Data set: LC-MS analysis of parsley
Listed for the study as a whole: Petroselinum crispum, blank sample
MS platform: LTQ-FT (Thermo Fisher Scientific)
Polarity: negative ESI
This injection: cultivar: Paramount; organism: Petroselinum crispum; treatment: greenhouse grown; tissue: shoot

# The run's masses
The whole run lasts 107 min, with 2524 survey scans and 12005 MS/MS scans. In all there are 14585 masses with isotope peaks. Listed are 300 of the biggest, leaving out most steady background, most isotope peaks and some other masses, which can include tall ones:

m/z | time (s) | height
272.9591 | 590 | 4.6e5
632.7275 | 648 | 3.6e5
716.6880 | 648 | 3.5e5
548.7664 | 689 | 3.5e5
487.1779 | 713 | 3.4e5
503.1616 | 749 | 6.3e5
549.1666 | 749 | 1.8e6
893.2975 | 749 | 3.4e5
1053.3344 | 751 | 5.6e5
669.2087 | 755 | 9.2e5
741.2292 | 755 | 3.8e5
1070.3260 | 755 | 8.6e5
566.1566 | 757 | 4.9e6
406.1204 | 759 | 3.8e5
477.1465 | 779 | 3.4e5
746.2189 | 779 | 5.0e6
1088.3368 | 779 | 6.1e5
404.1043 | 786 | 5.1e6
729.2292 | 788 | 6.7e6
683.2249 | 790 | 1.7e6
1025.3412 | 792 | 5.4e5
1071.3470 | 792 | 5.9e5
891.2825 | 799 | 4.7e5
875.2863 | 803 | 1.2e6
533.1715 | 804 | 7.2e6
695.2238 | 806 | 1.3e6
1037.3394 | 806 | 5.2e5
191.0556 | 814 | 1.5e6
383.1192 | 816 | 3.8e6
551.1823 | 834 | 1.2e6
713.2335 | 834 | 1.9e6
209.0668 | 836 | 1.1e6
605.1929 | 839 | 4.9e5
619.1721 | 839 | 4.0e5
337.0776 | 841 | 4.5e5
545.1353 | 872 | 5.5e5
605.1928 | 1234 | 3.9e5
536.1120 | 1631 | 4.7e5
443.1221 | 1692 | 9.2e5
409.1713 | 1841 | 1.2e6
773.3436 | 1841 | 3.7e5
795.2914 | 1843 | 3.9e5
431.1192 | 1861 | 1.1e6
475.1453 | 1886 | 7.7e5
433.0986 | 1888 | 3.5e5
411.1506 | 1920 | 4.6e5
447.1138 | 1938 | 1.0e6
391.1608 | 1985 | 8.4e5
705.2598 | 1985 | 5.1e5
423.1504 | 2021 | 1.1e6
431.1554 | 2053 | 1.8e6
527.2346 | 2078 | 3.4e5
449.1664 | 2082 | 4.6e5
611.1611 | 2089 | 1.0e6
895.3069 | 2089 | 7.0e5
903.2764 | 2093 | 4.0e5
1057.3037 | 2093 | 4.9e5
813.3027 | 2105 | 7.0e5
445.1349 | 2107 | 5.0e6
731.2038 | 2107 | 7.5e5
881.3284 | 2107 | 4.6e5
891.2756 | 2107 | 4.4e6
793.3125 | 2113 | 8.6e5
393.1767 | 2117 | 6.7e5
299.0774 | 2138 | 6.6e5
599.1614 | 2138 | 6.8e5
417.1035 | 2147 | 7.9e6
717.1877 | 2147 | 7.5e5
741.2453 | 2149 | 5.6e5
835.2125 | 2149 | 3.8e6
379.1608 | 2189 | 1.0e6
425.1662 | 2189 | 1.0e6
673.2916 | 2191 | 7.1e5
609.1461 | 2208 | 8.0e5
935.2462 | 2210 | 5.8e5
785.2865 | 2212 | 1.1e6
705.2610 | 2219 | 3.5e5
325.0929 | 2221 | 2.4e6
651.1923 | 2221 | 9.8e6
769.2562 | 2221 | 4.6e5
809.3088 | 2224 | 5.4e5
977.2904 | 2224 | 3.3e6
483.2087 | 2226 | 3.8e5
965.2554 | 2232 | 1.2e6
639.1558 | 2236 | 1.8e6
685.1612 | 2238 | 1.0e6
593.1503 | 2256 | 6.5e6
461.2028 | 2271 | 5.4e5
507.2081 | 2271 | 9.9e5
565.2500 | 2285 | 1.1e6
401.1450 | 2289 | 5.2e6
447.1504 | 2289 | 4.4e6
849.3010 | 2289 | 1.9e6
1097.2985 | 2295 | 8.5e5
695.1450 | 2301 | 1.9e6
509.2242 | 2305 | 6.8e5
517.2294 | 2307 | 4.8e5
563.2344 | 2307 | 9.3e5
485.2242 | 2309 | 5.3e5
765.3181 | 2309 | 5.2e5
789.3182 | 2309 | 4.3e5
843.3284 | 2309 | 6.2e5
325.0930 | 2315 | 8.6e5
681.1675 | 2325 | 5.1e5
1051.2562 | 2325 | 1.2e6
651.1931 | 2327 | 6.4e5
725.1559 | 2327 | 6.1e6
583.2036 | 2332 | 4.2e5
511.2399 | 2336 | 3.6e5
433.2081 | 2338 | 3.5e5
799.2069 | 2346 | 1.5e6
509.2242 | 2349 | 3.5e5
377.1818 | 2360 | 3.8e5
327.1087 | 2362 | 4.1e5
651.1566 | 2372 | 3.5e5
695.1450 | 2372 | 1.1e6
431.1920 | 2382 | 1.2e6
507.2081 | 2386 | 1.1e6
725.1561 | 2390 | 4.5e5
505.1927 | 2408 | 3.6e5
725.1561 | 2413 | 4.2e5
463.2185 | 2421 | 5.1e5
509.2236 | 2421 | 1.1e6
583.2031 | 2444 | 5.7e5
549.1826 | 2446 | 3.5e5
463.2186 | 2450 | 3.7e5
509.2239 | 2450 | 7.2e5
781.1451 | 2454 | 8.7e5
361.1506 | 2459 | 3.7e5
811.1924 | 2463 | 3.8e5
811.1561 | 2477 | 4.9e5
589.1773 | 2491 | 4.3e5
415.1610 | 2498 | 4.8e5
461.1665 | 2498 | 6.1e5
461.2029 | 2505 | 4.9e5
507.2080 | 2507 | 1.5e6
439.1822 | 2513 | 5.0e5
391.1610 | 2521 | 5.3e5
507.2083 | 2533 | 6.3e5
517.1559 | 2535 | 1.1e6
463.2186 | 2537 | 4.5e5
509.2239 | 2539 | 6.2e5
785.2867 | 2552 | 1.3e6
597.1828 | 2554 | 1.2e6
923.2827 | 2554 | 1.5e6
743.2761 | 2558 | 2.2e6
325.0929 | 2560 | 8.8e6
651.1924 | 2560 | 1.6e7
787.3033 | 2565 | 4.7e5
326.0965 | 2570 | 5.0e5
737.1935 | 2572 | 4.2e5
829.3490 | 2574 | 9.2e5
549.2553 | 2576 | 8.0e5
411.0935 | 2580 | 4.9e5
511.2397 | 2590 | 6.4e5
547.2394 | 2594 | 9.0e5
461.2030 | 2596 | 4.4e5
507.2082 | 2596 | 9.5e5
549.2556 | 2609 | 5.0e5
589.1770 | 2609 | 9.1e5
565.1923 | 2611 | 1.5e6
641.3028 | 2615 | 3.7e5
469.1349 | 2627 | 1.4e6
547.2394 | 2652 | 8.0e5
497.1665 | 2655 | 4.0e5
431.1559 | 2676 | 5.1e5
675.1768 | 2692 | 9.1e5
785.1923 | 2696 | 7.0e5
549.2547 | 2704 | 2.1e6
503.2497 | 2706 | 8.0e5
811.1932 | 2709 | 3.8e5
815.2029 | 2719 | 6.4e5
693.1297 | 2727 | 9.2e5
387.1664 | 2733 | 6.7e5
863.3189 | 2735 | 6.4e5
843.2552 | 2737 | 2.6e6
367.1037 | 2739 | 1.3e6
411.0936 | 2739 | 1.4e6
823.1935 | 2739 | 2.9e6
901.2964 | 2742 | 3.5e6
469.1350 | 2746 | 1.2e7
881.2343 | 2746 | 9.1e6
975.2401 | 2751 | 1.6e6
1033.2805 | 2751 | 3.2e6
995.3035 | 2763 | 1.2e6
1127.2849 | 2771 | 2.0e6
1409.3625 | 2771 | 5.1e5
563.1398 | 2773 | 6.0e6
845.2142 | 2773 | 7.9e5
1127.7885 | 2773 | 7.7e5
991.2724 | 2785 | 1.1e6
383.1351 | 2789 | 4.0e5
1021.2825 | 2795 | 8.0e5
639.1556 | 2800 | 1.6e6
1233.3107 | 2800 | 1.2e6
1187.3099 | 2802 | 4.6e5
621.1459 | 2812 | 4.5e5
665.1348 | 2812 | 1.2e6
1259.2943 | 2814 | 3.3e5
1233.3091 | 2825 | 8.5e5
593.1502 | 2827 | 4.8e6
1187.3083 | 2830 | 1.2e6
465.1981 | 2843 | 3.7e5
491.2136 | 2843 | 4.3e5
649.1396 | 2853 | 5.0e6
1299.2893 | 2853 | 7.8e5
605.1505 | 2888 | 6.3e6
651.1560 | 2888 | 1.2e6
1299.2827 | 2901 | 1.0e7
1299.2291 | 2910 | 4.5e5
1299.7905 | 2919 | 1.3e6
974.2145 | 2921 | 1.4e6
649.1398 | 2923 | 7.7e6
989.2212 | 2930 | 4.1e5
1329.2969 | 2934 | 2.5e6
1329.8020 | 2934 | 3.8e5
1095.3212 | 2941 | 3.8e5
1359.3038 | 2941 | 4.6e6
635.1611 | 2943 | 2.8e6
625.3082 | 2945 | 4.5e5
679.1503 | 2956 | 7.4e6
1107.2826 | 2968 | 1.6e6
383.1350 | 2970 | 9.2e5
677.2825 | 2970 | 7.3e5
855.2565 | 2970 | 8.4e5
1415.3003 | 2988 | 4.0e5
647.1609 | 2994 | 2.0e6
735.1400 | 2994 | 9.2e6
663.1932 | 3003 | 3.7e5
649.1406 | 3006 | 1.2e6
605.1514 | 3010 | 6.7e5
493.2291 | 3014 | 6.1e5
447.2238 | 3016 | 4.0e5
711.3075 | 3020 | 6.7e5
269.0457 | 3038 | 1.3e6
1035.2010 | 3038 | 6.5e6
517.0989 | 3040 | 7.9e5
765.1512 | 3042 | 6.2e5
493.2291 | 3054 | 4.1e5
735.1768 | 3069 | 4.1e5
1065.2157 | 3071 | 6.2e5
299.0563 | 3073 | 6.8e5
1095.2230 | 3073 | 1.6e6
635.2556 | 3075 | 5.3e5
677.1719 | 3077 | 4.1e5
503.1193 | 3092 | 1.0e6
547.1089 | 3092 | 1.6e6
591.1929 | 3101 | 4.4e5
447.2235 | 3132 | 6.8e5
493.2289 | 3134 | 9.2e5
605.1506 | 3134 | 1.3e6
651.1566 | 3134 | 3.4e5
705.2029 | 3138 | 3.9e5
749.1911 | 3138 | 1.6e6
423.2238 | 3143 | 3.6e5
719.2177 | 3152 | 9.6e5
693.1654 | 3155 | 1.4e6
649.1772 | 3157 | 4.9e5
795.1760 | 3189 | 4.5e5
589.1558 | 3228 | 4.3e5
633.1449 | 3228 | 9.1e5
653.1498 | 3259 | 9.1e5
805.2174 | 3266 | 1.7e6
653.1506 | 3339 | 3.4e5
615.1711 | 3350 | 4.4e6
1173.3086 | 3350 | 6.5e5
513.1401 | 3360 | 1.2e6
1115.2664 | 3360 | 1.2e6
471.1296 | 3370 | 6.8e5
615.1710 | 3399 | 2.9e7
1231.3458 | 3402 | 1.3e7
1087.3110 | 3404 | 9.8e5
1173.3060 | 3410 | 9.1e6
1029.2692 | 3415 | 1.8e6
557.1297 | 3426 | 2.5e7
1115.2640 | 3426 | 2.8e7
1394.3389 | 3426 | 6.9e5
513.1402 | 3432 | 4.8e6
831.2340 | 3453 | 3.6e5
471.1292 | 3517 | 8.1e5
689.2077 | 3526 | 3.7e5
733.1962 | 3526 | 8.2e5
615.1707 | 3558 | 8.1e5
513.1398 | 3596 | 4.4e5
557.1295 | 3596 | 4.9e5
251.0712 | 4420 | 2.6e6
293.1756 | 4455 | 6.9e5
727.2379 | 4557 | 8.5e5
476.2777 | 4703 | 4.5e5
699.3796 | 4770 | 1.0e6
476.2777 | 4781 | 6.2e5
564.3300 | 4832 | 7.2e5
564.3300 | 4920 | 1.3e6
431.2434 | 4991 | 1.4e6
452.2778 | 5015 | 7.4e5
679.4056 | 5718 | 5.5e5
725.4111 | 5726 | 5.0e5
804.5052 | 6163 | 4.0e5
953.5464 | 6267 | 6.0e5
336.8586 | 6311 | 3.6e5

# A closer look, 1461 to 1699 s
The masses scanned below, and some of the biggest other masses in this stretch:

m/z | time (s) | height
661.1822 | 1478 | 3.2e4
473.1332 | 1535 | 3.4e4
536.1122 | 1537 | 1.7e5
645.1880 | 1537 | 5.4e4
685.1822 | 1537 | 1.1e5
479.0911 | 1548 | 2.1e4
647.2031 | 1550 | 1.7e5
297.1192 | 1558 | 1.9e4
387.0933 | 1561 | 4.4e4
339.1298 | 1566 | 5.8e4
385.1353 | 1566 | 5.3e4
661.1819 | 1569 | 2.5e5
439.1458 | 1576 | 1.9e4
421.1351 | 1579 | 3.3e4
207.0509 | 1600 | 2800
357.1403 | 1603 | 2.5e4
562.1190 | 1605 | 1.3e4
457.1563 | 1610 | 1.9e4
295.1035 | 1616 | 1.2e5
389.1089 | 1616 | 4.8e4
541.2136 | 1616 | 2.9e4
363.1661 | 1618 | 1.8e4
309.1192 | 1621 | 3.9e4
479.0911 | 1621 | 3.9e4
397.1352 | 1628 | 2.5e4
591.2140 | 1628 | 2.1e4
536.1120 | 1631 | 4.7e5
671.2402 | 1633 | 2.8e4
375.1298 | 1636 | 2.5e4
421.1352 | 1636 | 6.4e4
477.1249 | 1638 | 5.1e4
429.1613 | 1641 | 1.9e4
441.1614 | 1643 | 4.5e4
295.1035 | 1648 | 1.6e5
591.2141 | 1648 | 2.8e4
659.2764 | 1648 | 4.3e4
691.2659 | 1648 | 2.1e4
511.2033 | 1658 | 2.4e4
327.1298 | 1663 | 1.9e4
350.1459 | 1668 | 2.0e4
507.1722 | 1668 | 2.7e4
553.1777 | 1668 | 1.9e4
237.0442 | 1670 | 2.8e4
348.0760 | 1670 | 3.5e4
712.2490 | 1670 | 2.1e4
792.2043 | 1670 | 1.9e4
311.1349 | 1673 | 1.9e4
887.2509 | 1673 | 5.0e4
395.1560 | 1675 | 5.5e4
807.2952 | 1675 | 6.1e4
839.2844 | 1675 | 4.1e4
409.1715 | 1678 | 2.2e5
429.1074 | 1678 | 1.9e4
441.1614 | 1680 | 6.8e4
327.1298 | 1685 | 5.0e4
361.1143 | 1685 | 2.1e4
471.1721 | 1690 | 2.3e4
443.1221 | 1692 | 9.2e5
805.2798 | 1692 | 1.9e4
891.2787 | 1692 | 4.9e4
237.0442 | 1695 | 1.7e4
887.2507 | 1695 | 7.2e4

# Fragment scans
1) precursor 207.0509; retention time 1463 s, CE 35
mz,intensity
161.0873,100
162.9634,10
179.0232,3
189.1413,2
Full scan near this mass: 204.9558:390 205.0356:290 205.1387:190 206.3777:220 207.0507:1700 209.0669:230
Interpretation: The ion is C7H11O7-. A better scan would help confirm this. Much of the strong signal is not assigned to this ion.

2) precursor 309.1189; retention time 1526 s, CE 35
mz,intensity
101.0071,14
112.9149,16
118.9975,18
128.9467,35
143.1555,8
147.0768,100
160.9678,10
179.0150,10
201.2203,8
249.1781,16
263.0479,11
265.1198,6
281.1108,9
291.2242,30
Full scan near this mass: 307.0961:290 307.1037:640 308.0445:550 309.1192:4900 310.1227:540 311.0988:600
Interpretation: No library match. Formula: undetermined.

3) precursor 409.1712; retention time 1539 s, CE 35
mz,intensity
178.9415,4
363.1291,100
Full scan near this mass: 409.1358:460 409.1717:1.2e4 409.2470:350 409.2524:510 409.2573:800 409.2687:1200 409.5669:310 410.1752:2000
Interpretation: Best ion formula, uncertain: C17H29O11-. A better scan would help confirm this. Confidence 0.85.
Peak assignments:
  363.1291 = C15H23O10- (loss of C2H6O)

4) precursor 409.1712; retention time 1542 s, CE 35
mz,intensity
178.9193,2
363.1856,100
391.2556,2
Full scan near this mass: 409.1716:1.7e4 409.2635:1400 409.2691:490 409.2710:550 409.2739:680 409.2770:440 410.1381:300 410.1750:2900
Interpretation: Best ion formula, uncertain: C17H29O11-. A better scan would help confirm this. Much of the strong signal is not assigned to this ion.

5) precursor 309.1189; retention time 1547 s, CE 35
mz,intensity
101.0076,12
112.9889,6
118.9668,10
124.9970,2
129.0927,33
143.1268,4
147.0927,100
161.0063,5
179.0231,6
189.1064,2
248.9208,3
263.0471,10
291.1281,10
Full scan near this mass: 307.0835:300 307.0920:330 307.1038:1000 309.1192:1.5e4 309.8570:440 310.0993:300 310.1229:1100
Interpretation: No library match. Formula: undetermined.

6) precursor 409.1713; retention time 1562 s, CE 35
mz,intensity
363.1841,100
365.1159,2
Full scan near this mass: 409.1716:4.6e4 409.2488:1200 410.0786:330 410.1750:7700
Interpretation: The ion is C17H29O11-. A better scan would help confirm this. Much of the strong signal is not assigned to this ion.

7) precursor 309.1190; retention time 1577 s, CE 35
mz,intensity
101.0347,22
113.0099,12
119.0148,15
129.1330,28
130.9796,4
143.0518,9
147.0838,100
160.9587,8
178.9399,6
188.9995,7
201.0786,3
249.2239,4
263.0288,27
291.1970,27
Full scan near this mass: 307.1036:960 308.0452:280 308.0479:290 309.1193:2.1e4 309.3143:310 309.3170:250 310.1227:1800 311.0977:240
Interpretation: Best ion formula, uncertain: C12H21O9-. A better scan would help confirm this. Much of the strong signal is not assigned to this ion.

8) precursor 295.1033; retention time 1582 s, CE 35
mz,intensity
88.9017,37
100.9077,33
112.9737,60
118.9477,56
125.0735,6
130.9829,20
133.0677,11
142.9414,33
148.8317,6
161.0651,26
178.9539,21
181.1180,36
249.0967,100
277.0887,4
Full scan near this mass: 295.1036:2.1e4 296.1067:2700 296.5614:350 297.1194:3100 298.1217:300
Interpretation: Best ion formula, uncertain: C11H19O9-. Much of the strong signal is not assigned to this ion.

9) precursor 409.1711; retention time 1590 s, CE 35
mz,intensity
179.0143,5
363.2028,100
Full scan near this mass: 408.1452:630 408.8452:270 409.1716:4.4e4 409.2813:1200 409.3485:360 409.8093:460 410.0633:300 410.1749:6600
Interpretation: Best ion formula, uncertain: C17H29O11-. A better scan would help confirm this. Much of the strong signal is not assigned to this ion.

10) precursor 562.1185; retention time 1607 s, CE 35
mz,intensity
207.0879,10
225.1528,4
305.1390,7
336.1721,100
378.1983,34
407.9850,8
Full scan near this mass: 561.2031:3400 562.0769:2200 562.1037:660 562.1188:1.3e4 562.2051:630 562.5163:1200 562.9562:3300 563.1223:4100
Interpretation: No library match. Tentative formulas, best first: C29H26NO7P2-, score 0.56. The first would be C29H27NO7P2 as [M-H]-.

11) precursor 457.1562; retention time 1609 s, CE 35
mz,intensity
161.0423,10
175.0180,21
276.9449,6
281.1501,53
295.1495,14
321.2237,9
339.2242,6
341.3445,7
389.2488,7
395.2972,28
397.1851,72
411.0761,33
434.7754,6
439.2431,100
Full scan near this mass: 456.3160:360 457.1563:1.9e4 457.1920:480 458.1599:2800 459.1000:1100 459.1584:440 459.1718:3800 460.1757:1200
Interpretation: Best ion formula, uncertain: C17H29O14-. A better scan would help confirm this. Much of the strong signal is not assigned to this ion.

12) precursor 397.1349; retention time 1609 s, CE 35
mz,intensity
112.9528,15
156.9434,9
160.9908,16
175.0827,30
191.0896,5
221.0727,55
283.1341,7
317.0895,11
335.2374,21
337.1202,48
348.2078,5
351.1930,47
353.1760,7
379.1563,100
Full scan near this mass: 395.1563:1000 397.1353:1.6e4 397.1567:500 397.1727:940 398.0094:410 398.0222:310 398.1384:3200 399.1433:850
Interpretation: Best ion formula, uncertain: C15H25O12-. Much of the strong signal is not assigned to this ion.

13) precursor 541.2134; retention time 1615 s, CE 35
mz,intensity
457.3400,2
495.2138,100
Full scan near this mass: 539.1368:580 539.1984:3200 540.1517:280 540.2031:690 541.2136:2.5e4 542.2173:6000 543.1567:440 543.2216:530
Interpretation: Best ion formula, uncertain: C22H37O15-.

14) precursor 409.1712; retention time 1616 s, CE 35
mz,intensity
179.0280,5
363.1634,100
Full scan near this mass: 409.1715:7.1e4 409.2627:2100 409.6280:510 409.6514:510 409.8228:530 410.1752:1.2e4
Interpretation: Best ion formula, uncertain: C17H29O11-. A better scan would help confirm this.

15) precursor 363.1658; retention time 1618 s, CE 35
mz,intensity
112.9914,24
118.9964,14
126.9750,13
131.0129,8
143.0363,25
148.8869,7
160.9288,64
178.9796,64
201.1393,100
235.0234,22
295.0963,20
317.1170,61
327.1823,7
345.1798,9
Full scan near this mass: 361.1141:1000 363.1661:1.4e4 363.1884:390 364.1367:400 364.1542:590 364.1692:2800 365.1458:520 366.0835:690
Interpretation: Best ion formula, uncertain: C16H27O9-. This ion alone may not settle the call. Much of the strong signal is not assigned to this ion.

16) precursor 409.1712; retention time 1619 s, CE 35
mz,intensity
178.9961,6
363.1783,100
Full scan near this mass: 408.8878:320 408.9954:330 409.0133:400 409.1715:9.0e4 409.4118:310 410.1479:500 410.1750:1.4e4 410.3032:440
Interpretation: The ion is C17H29O11-. A better scan would help confirm this. Much of the strong signal is not assigned to this ion.

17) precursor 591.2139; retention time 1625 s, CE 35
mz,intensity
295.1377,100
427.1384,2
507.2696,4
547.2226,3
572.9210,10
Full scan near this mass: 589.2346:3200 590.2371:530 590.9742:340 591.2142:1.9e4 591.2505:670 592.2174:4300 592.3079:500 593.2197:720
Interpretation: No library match. Tentative formulas, best first: C35H31N2O7-, score 0.21.

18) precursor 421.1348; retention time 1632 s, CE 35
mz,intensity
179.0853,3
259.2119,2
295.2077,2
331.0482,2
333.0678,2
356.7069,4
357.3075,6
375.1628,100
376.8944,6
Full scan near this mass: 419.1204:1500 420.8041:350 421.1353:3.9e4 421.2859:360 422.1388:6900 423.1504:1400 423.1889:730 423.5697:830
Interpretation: Best ion formula, uncertain: C17H25O12-. This ion alone may not settle the call. Much of the strong signal is not assigned to this ion.

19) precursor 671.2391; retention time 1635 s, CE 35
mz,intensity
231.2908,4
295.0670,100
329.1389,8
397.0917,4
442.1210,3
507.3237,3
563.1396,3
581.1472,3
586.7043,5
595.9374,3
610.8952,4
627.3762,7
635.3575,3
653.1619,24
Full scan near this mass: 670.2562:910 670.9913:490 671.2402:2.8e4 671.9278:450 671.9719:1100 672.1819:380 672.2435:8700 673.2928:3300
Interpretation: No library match. Tentative formulas, best first: C32H39N4O10S-, score 0.09.

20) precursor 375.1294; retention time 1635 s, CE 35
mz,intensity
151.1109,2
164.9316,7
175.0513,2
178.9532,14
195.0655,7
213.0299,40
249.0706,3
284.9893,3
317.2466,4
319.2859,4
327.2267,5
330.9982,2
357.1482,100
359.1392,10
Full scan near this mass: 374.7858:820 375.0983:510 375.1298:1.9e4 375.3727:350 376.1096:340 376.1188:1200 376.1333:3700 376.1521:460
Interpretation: Best ion formula, uncertain: C16H23O10-. A better scan would help confirm this. Much of the strong signal is not assigned to this ion.

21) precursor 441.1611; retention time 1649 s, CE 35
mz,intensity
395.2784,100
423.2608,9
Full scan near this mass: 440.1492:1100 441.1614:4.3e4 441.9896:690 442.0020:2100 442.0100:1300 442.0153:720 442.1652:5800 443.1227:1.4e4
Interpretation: Best ion formula, uncertain: C17H29O13-. A better scan would help confirm this. Much of the strong signal is not assigned to this ion.

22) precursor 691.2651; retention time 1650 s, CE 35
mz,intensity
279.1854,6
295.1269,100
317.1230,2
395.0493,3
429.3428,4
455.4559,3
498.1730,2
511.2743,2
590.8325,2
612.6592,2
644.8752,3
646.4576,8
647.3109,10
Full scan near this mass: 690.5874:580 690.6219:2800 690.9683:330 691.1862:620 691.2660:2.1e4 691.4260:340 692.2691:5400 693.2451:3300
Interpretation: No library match. Tentative formulas, best first: C32H43N4O11S-, score 0.09.

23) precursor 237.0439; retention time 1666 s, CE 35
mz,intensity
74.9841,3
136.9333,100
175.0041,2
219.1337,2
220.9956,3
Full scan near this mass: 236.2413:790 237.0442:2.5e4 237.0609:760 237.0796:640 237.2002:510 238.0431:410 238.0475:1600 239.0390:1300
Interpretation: Reads as inorganic or metal-containing ion. Confidence 0.65.

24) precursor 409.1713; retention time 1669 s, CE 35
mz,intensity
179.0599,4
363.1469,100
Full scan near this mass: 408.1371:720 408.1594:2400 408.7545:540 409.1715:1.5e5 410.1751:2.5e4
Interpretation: The ion is C17H29O11-. A better scan would help confirm this. Much of the strong signal is not assigned to this ion.

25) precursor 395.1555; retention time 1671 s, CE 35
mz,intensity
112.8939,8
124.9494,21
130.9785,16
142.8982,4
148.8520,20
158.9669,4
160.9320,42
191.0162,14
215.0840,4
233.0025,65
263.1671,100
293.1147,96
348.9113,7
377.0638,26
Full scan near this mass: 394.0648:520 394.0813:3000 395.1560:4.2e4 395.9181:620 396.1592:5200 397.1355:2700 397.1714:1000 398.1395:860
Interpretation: Best ion formula, uncertain: C16H27O11-. A better scan would help confirm this. Much of the strong signal is not assigned to this ion.

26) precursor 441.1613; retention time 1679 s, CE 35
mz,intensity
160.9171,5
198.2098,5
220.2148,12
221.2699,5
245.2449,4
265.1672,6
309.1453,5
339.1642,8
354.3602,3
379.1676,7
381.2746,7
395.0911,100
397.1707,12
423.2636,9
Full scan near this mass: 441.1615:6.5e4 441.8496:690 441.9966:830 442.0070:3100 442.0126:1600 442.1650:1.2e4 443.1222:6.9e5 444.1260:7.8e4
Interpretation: Best ion formula, uncertain: C17H29O13-. This ion alone may not settle the call. Much of the strong signal is not assigned to this ion.

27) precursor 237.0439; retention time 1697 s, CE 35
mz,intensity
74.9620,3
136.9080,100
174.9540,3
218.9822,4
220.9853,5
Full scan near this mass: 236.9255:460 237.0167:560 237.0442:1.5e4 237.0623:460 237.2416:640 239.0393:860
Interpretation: Reads as inorganic or metal-containing ion. Confidence 0.65.

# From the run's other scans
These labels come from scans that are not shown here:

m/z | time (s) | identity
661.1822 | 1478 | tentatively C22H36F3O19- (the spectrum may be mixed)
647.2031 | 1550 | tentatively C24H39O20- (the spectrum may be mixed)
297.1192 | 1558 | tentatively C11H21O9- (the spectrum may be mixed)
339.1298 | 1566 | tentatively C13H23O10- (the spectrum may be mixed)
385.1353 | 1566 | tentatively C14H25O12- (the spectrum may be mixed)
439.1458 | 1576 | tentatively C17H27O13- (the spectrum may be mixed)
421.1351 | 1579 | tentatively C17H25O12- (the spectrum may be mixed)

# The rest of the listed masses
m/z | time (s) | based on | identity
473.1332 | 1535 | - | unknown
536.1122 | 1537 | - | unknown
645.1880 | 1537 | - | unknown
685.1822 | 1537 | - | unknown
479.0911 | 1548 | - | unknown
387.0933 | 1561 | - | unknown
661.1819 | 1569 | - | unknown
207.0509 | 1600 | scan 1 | probably C7H11O7- (the spectrum may be mixed)
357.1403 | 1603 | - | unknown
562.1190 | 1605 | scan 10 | unknown
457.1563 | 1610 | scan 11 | tentatively C17H29O14- (the spectrum may be mixed)
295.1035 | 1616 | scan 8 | tentatively C11H19O9- (the spectrum may be mixed)
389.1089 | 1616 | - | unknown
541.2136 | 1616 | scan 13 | tentatively C22H37O15-
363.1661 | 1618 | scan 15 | tentatively C16H27O9- (the spectrum may be mixed)
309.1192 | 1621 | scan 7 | tentatively C12H21O9- (the spectrum may be mixed)
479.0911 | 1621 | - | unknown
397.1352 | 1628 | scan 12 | tentatively C15H25O12- (the spectrum may be mixed)
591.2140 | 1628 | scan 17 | unknown
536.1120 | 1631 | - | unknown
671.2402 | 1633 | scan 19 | unknown
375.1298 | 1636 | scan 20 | tentatively C16H23O10- (the spectrum may be mixed)
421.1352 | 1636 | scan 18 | tentatively C17H25O12- (the spectrum may be mixed)
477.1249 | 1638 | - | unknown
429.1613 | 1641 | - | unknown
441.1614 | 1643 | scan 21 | tentatively C17H29O13- (the spectrum may be mixed)
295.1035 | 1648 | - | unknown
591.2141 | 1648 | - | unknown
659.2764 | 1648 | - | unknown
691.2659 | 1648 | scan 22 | unknown
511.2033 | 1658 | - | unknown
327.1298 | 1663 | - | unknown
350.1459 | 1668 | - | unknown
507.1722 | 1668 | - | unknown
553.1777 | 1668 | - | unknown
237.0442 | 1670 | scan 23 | probably an inorganic or metal-containing ion
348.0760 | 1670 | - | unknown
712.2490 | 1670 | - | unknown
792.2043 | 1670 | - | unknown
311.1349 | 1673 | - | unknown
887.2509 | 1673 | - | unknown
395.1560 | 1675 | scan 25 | tentatively C16H27O11- (the spectrum may be mixed)
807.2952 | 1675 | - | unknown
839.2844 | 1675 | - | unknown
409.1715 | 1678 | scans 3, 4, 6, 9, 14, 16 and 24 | tentatively C17H29O11-
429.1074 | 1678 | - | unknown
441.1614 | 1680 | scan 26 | tentatively C17H29O13- (the spectrum may be mixed)
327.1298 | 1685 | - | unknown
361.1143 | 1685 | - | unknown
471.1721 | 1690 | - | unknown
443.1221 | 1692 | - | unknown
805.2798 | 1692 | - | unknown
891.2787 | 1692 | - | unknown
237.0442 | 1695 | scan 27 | probably an inorganic or metal-containing ion
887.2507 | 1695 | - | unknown